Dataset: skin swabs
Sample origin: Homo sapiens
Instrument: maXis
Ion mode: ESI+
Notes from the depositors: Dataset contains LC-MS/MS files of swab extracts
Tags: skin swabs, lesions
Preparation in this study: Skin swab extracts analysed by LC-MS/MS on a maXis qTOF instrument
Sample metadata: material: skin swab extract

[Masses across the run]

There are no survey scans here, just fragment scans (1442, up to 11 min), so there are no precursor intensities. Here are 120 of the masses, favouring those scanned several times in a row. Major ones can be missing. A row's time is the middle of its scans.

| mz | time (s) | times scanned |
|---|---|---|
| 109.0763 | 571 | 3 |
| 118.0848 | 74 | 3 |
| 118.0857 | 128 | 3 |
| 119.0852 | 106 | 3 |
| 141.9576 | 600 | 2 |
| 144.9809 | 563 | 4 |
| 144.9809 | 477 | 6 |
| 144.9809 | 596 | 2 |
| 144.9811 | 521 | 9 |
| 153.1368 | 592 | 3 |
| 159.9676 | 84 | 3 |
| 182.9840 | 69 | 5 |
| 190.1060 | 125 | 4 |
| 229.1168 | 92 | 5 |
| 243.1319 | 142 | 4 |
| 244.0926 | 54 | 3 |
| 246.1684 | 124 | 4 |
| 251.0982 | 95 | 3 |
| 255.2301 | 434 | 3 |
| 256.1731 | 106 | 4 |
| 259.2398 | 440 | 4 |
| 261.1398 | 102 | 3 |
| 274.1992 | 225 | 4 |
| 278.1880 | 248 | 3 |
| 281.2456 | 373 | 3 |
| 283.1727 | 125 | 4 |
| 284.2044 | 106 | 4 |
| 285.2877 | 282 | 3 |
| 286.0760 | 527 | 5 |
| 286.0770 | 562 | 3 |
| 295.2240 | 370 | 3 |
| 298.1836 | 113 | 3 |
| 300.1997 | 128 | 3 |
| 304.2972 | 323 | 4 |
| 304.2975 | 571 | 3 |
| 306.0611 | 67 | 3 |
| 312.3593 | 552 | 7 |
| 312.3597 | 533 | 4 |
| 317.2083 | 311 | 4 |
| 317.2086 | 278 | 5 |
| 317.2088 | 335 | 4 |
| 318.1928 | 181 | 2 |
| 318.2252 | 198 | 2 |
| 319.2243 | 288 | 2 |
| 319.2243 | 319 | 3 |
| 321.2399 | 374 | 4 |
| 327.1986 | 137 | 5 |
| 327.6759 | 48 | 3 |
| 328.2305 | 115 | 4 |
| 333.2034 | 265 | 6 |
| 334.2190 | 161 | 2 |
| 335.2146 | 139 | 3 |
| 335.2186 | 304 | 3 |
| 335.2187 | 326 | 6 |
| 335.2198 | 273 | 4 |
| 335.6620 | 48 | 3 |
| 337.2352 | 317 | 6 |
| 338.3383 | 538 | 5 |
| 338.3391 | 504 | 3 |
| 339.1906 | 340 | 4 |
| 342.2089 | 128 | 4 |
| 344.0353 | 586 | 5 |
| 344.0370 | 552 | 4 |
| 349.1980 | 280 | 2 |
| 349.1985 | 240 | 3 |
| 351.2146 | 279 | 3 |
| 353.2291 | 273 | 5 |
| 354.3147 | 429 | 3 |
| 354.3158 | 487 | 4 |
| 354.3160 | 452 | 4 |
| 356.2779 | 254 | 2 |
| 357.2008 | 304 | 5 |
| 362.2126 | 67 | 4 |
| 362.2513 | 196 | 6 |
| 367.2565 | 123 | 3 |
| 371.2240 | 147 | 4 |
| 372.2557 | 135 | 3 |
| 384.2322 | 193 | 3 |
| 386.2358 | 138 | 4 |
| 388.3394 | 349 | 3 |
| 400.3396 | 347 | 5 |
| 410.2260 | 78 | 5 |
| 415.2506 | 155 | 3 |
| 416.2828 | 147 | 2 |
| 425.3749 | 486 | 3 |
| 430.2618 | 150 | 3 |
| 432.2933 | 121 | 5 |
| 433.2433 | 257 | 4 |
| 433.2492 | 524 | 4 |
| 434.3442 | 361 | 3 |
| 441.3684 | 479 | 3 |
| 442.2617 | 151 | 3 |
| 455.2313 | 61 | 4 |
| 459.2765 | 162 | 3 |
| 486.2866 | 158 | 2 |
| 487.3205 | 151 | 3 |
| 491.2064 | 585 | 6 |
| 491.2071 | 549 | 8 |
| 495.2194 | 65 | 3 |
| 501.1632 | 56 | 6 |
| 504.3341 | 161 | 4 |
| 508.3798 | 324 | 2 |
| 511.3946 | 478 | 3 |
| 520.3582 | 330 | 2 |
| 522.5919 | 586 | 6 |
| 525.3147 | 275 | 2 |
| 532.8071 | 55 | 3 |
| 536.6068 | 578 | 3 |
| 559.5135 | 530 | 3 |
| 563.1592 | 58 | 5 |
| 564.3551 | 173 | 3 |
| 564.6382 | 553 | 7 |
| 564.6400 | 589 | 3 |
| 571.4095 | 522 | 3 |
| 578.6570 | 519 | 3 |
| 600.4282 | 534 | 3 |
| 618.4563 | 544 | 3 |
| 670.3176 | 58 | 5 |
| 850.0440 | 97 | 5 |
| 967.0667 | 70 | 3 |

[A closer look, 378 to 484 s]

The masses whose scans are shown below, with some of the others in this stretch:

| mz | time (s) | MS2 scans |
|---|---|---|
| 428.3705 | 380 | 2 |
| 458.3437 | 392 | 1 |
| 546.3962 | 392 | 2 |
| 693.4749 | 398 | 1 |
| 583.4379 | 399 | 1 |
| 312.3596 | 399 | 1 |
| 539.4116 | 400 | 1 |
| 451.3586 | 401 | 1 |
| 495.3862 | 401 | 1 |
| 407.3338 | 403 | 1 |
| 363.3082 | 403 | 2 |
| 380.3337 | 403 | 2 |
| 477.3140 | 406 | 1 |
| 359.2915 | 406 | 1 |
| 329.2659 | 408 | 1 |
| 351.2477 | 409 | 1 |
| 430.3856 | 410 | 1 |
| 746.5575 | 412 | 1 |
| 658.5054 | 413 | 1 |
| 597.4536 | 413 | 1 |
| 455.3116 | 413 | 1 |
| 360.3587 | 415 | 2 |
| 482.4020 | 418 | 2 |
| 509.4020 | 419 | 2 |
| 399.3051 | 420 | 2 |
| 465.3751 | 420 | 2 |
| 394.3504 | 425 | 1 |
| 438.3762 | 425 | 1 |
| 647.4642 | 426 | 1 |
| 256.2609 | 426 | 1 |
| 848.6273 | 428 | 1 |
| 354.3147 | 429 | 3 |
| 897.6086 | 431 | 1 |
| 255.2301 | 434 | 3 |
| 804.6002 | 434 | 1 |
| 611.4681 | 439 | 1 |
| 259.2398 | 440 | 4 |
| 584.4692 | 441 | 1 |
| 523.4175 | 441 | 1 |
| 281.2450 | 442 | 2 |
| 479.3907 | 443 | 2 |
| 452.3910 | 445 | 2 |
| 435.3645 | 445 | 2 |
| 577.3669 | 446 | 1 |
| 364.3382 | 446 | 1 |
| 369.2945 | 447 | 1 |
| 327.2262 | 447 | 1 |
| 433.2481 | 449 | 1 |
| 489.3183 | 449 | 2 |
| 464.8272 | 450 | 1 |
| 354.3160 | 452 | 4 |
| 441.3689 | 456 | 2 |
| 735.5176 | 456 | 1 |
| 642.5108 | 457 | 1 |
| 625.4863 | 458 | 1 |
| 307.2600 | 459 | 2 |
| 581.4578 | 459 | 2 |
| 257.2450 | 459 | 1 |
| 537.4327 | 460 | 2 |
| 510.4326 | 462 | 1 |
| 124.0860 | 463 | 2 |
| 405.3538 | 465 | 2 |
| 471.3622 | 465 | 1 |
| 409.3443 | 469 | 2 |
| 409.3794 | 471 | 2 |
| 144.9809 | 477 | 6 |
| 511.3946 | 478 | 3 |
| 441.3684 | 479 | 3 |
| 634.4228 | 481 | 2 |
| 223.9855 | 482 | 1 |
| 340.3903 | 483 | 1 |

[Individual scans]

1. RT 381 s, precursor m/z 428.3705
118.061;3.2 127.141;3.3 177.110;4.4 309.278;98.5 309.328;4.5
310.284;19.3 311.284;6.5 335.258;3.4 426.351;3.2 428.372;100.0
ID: Ion C25H50NO4+, likely [M]+ of C25H50NO4; structure open.
Assigned peaks: 309.278 C20H37O2+; 428.372 C25H50NO4+ (precursor)
Chance of each structure for C25H50NO4 [M]+: CCCCCCCCC=CCCCCCCCC(=O)OCC[N+](C)(CCO)CCO: 38%; something else: 62%

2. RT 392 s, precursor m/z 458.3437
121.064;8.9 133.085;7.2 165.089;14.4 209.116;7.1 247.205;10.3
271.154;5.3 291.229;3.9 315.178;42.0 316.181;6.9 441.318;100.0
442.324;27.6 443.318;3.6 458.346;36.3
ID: Ion C25H48NO6+, likely [M+NH4]+ of C25H44O6; structure open. Class: Benzene and substituted derivatives.
Assigned peaks: 121.064 C8H9O+; 209.116 C12H17O3+; 247.205 C17H27O+; 271.154 C14H23O5+; 315.178 C16H27O6+; 441.318 C25H45O6+ loss of NH3; 458.346 C25H48NO6+ (precursor)
Chance of each structure for C25H44O6 [M+NH4]+: CCCCCCC(C)(C)c1ccc(OCCOCCOCCOCCOCCO)cc1: 50%; CCCCCCCCCc1ccc(OCCOCCOCCOCCOCCO)cc1: 6%; CCC(C)CCC(CC)c1ccc(OCCOCCOCCOCCOCCO)cc1: 4%; CCCCCC(C)(CC)c1ccc(OCCOCCOCCOCCOCCO)cc1: 4%; something else: 36%

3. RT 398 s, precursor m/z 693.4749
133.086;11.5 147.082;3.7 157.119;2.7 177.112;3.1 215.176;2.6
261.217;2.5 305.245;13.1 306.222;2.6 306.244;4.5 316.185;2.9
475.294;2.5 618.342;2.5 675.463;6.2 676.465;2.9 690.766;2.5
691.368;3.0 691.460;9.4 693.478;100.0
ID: Ion C34H70NaO12+, likely [M+Na]+ of C34H70O12; structure open. Class: Organooxygen compounds. Another ion of the same compound would help confirm this.
Assigned peaks: 133.086 C6H13O3+; 177.112 C8H17O4+; 675.463 C34H68NaO11+ loss of H2O; 693.478 C34H70NaO12+ (precursor)

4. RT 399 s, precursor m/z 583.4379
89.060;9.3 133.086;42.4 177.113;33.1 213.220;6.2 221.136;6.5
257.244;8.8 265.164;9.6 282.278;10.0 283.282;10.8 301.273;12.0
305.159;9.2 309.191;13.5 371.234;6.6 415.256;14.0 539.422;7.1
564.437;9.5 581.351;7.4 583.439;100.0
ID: Tentatively Polidocanol, CCCCCCCCCCCCOCCOCCOCCOCCOCCOCCOCCOCCOCCO or a related isomer (C30H62O10, [M+H]+). Class: Organooxygen compounds.
Assigned peaks: 89.060 C4H9O2+; 133.086 C6H13O3+; 177.113 C8H17O4+; 213.220 C14H29O+; 221.136 C10H21O5+; 265.164 C12H25O6+; 301.273 C18H37O3+; 305.159 C14H25O7+; 309.191 C14H29O7+; 415.256 C18H39O10+; 583.439 C30H63O10+ (precursor)

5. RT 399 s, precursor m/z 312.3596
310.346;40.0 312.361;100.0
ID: Tentative composition C21H46N+. This scan alone may not settle the call.

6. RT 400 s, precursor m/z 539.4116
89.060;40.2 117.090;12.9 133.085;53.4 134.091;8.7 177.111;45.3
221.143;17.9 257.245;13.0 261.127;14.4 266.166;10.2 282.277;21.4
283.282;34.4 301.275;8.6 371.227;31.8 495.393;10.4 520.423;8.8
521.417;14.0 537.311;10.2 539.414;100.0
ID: Ion C28H59O9+, likely [M+H]+ of C28H58O9; structure open.
Assigned peaks: 89.060 C4H9O2+; 117.090 C6H13O2+; 133.085 C6H13O3+; 177.111 C8H17O4+; 257.245 C16H33O2+; 301.275 C18H37O3+; 371.227 C16H35O9+; 495.393 C26H55O8+ loss of C2H4O; 539.414 C28H59O9+ (precursor)
Chance of each structure for C28H58O9 [M+H]+: Octaethylene glycol monododecyl ether, CCCCCCCCCCCCOCCOCCOCCOCCOCCOCCOCCOCCO: 49%; CCCCCCOCCOCCOCCOCCOCCOCCOCCOCCOCCCCCC: 4%; something else: 47%

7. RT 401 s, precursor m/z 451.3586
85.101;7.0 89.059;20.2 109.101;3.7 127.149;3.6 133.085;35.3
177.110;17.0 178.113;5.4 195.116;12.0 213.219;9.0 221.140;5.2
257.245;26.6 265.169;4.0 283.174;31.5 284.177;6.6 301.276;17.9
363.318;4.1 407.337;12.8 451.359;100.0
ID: Ion C24H51O7+, likely [M+H]+ of C24H50O7; structure open. This scan alone may not settle the call.
Assigned peaks: 85.101 C6H13+; 109.101 C8H13+; 127.149 C9H19+; 213.219 C14H29O+; 257.245 C16H33O2+; 283.174 C12H27O7+; 301.276 C18H37O3+; 407.337 C22H47O6+ loss of C2H4O; 451.359 C24H51O7+ (precursor)
Chance of each structure for C24H50O7 [M+H]+: Hexaethylene glycol monododecyl ether, CCCCCCCCCCCCOCCOCCOCCOCCOCCOCCO: 30%; CCCCCCCOCCOCCOCCOCCOCCOCCOCCCCC: 8%; CCCCCCCCOCCOCCOCCOCCOCCOCCCCCCO: 4%; CCCCCCCCOCCOCCOCCOCCOCCOCCOCCCC: 4%; CCCCCCOCCOCCOCCOCCOCCOCCOCCCCCC: 3%; something else: 51%

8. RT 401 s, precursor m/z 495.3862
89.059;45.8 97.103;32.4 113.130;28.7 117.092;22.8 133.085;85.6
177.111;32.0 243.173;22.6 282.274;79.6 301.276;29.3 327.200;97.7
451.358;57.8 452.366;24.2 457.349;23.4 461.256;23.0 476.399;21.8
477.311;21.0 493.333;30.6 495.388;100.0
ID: Tentative composition C26H55O8+. This scan alone may not settle the call.

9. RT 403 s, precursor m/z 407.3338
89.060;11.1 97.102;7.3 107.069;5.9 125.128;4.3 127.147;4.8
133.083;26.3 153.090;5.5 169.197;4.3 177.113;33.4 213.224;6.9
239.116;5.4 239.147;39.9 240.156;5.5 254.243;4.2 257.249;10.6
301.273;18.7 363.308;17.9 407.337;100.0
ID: Tentatively Laureth-5, CCCCCCCCCCCCOCCOCCOCCOCCOCCO or a related isomer (C22H46O6, [M+H]+). Class: Organooxygen compounds.
Assigned peaks: 97.102 C7H13+; 107.069 C4H11O3+; 127.147 C9H19+; 153.090 C9H13O2+; 169.197 C12H25+; 213.224 C14H29O+; 239.147 C10H23O6+; 257.249 C16H33O2+; 301.273 C18H37O3+; 363.308 C20H43O5+ loss of C2H4O; 407.337 C22H47O6+ (precursor)
Chance of each structure for C22H46O6 [M+H]+: Laureth-5, CCCCCCCCCCCCOCCOCCOCCOCCOCCO: 43%; CCCCCCCCCC(C)COCCOCCOCCOCCOCCO: 5%; CCCCCCCCC(C)CCOCCOCCOCCOCCOCCO: 4%; CCCCCCCC(C)CCCOCCOCCOCCOCCOCCO: 3%; something else: 45%

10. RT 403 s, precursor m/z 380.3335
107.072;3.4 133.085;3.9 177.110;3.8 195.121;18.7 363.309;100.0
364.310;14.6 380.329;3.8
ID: Likely 3,6,9,12-Tetraoxatetracosan-1-ol, CCCCCCCCCCCCOCCOCCOCCOCCO or a close isomer (C20H42O5, [M+NH4]+). Class: Organooxygen compounds.
Assigned peaks: 195.121 C8H19O5+; 363.309 C20H43O5+ loss of NH3

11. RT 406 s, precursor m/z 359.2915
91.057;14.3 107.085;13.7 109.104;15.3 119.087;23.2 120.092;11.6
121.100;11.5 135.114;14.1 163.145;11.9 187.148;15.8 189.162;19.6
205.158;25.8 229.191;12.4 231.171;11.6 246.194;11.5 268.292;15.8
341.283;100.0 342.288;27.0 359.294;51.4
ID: Tentative composition C24H39O2+.
Assigned peaks: 107.085 C8H11+; 119.087 C9H11+; 121.100 C9H13+; 187.148 C14H19+; 189.162 C14H21+; 205.158 C14H21O+; 341.283 C24H37O+ loss of H2O; 359.294 C24H39O2+ (precursor)

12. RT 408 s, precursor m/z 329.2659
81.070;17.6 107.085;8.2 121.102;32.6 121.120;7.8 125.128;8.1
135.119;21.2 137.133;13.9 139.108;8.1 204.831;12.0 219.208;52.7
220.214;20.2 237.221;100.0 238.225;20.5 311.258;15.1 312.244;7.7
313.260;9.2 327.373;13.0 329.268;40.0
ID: Ion C19H37O4+, likely [M+H]+ of C19H36O4; structure open.
Assigned peaks: 81.070 C6H9+; 107.085 C8H11+; 121.102 C9H13+; 135.119 C10H15+; 137.133 C10H17+; 219.208 C16H27+; 237.221 C16H29O+ loss of C3H8O3; 311.258 C19H35O3+ loss of H2O; 329.268 C19H37O4+ (precursor)

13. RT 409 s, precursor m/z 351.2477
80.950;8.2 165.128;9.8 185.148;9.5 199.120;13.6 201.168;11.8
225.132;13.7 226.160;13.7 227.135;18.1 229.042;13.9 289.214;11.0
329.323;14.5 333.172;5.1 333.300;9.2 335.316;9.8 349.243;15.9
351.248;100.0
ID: Appears at about the same time as scan 12, and the two masses fit one molecule, C19H36O4, as [M+H]+ there and [M+Na]+ here. So this ion is probably C19H36NaO4+.

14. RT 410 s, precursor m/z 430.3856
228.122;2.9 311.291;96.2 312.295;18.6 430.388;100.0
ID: Tentatively bis(2-hydroxyethyl)-methyl-(2-octadecanoyloxyethyl)azanium, CCCCCCCCCCCCCCCCCC(=O)OCC[N+](C)(CCO)CCO or a related isomer (C25H52NO4, [M]+). This scan alone may not settle the call.
Assigned peaks: 311.291 C20H39O2+; 430.388 C25H52NO4+ (precursor)

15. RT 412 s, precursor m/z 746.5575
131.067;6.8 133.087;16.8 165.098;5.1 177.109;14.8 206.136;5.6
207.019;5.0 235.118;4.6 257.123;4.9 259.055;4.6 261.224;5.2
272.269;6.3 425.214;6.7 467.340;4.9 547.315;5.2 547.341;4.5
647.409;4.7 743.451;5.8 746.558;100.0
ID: Tentative composition C37H80NO13+. This scan alone may not settle the call.

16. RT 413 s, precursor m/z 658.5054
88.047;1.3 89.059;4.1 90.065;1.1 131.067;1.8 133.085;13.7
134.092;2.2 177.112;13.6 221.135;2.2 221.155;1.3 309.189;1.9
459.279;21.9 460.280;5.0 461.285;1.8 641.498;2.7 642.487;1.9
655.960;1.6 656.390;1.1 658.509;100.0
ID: Tentative composition C33H72NO11+.
Assigned peaks: 89.059 C4H9O2+; 133.085 C6H13O3+; 177.112 C8H17O4+; 221.135 C17H17+; 221.155 C14H21O2+; 309.189 C14H29O7+; 459.279 C20H43O11+; 460.280 C19H42NO11+; 658.509 C33H72NO11+ (precursor)

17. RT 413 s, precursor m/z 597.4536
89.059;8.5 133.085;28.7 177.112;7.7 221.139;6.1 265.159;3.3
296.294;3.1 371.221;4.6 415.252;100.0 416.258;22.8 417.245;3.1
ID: Ion C31H65O10+, likely [M+H]+ of C31H64O10; structure open.
Assigned peaks: 89.059 C4H9O2+; 133.085 C6H13O3+; 177.112 C8H17O4+; 221.139 C10H21O5+; 415.252 C18H39O10+
Chance of each structure for C31H64O10 [M+H]+: CCCCCCCC(CCCCC)OCCOCCOCCOCCOCCOCCOCCOCCOCCO: 7%; CCCCCCCCCCCC(C)OCCOCCOCCOCCOCCOCCOCCOCCOCCO (in silico): 6%; CCCCCCCCCCCCCOCCOCCOCCOCCOCCOCCOCCOCCOCCO: 5%; something else: 82%

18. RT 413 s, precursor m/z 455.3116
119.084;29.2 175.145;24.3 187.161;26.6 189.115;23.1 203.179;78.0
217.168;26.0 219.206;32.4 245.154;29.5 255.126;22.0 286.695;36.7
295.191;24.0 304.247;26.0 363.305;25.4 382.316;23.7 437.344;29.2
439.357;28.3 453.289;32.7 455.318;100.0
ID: Tentative composition C29H43O4+. This scan alone may not settle the call.

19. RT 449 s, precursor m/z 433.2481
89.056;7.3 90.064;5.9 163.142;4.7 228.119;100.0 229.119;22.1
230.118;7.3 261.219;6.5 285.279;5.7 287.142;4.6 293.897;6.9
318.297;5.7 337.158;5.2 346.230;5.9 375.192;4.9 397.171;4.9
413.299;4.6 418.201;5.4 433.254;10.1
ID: Tentative composition C18H38N2NaO8+. Another ion of the same compound would help confirm this.
Assigned peaks: 163.142 C7H19N2O2+; 228.119 C9H19NNaO4+; 287.142 C9H23N2O8+; 433.254 C18H38N2NaO8+ (precursor)

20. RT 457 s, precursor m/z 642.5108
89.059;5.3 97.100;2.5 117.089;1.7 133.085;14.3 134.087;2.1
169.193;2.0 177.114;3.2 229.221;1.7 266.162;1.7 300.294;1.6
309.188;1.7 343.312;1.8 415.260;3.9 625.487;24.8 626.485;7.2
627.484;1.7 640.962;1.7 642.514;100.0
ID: Losses from the precursor: NH3 to 625.487. By mass alone: 169.193 C12H25+, 97.100 C7H13+, 89.059 C4H9O2+. Formula: undetermined. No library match.

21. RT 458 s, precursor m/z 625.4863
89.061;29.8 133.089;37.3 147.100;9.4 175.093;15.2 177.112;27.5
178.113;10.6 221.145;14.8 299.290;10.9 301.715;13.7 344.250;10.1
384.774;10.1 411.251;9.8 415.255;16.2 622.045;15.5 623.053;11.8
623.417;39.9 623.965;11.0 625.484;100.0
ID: By mass alone: 89.061 C4H9O2+. Formula: undetermined. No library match.

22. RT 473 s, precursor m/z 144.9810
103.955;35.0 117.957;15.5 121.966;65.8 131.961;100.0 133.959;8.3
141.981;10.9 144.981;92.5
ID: Reads as inorganic or metal-containing ion.

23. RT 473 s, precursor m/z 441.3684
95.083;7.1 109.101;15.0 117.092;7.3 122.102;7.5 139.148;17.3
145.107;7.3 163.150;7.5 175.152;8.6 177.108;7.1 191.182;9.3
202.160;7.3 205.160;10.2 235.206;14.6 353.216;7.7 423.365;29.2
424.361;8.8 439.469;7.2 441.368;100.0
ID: Tentative composition C30H49O2+. This scan alone may not settle the call.

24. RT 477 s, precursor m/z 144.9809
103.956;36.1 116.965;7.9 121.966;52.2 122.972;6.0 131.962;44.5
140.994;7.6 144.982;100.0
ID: Reads as inorganic or metal-containing ion.

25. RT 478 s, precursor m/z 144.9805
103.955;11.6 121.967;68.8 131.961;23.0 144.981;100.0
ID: Reads as inorganic or metal-containing ion.

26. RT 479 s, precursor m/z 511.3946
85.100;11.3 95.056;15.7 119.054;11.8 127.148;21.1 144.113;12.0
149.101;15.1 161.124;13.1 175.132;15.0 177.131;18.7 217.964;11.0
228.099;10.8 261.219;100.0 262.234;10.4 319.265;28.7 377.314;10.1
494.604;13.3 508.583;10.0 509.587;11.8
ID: By mass alone: 127.148 C9H19+, 85.100 C6H13+. Formula: undetermined. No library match.

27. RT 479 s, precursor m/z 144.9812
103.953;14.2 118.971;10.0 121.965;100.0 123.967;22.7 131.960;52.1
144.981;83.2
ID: Reads as inorganic or metal-containing ion.

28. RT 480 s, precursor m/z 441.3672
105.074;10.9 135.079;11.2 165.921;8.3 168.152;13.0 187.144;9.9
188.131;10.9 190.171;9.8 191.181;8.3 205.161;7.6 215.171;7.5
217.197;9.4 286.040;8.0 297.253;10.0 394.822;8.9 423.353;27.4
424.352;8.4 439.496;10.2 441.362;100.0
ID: Losses from the precursor: H2O to 423.353. Ranked ion formulas (unconfirmed): C25H49N2O4+, score 0.69. The first would be C25H48N2O4 as [M+H]+. If C25H49N2O4+: fragment formulas: 423.353 C25H47N2O3+, 297.253 C17H33N2O2+, 205.161 C14H21O+, 191.181 C14H23+, 187.144 C9H19N2O2+, 135.079 C9H11O+. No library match.

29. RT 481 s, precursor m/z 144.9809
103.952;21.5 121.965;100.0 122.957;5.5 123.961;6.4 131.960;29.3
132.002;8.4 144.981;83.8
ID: Probably not a sample metabolite as such: iron adduct ion, FeC3H7NO2+. This scan alone may not settle the call.

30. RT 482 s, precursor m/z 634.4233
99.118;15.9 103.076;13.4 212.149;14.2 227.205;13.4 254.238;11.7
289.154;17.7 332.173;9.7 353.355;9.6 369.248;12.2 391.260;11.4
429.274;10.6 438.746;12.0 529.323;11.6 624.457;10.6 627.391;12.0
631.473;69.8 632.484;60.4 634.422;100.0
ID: By mass alone: 99.118 C7H15+. Formula: undetermined. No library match.

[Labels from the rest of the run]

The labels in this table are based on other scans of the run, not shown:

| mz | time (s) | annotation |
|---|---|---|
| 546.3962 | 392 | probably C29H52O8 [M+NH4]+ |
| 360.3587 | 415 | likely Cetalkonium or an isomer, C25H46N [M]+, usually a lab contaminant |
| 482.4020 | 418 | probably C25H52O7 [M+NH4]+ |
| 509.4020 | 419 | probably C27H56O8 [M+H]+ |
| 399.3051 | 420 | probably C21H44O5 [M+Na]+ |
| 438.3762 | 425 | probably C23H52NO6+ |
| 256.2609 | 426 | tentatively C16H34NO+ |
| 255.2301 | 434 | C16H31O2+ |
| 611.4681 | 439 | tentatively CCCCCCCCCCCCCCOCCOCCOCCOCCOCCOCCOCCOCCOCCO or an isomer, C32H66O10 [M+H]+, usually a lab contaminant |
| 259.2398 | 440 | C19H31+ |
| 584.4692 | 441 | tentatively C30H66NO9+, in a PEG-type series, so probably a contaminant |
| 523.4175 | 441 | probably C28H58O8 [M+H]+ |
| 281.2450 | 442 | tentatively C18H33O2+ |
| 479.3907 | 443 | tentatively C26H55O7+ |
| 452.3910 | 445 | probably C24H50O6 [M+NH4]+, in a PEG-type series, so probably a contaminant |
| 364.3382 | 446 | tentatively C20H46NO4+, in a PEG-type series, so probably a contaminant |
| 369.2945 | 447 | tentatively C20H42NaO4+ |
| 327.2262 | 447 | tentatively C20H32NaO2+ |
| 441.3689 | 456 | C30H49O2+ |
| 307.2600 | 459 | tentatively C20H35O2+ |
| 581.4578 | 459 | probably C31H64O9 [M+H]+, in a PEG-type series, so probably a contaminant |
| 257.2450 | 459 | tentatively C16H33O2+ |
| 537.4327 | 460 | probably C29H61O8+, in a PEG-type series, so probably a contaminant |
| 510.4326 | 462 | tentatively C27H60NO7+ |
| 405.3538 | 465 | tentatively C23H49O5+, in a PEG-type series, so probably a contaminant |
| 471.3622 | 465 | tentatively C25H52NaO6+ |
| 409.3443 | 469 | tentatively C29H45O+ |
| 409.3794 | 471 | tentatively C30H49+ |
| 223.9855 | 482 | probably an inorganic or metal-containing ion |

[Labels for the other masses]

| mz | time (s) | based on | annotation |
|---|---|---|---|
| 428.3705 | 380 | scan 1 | probably C25H50NO4 [M]+ |
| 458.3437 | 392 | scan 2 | probably C25H44O6 [M+NH4]+ |
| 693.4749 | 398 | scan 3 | probably C34H70O12 [M+Na]+ |
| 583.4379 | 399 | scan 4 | tentatively Polidocanol or an isomer, C30H62O10 [M+H]+, usually a lab contaminant |
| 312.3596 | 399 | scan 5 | tentatively C21H46N+ |
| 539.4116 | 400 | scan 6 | probably C28H58O9 [M+H]+, in a PEG-type series, so probably a contaminant |
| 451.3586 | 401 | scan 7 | probably C24H50O7 [M+H]+, in a PEG-type series, so probably a contaminant |
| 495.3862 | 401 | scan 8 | tentatively C26H55O8+, in a PEG-type series, so probably a contaminant |
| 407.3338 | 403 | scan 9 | tentatively Laureth-5 or an isomer, C22H46O6 [M+H]+, usually a lab contaminant |
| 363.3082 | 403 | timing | probably [M+H]+ of the molecule that gives 380.3337 (likely 3,6,9,12-Tetraoxatetracosan-1-ol or an isomer), usually a lab contaminant |
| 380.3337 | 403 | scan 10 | likely 3,6,9,12-Tetraoxatetracosan-1-ol or an isomer, C20H42O5 [M+NH4]+, usually a lab contaminant |
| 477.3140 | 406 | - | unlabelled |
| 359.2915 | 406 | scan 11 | tentatively C24H39O2+ |
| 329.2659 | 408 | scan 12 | probably C19H36O4 [M+H]+ |
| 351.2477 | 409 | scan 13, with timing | probably [M+Na]+ of the molecule that gives 329.2659 (C19H36O4) |
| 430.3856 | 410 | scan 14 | tentatively bis(2-hydroxyethyl)-methyl-(2-octadecanoyloxyethyl)azanium or an isomer, C25H52NO4 [M]+, usually a lab contaminant |
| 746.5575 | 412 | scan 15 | tentatively C37H80NO13+ |
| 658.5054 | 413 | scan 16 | tentatively C33H72NO11+ |
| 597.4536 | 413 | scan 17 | probably C31H64O10 [M+H]+ |
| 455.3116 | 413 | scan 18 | tentatively C29H43O4+ |
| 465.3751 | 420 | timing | probably [M+H]+ of the molecule that gives 482.4020 (C25H52O7) |
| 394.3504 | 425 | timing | probably [M+NH4]+ of the molecule that gives 399.3051 (C21H44O5) |
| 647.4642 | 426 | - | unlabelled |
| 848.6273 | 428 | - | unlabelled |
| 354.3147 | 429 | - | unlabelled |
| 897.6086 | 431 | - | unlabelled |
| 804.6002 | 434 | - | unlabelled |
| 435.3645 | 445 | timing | probably [M+H]+ of the molecule that gives 452.3910 (C24H50O6), in a PEG-type series, so probably a contaminant |
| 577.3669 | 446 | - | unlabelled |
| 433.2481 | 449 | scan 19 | tentatively C18H38N2NaO8+ |
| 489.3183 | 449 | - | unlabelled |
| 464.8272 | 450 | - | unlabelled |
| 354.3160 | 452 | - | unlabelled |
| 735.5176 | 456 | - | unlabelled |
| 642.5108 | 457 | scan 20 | unlabelled |
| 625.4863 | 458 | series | likely a PEG-type polymer or detergent, one of a series 44.026 Da apart in neutral mass |
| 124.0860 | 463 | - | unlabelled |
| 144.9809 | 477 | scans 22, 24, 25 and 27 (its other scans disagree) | probably an inorganic or metal-containing ion |
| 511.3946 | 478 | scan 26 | unlabelled |
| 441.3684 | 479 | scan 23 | tentatively C30H49O2+ |
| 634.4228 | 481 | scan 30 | unlabelled |
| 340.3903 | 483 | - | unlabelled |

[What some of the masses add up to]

- At 403 s, 2 masses probably come from one molecule, likely 3,6,9,12-Tetraoxatetracosan-1-ol or an isomer (C20H42O5), usually a lab contaminant: 380.3337 [M+NH4]+ and 363.3082 [M+H]+.
- At 408 s, 2 masses probably come from one molecule, C19H36O4: 329.2659 [M+H]+ and 351.2477 [M+Na]+.
- At 418 s, 2 masses probably come from one molecule, C25H52O7: 482.4020 [M+NH4]+ and 465.3751 [M+H]+.
- At 420 s, 2 masses probably come from one molecule, C21H44O5: 399.3051 [M+Na]+ and 394.3504 [M+NH4]+.
- At 445 s, 2 masses probably come from one molecule, C24H50O6, in a PEG-type series, so probably a contaminant: 452.3910 [M+NH4]+ and 435.3645 [M+H]+.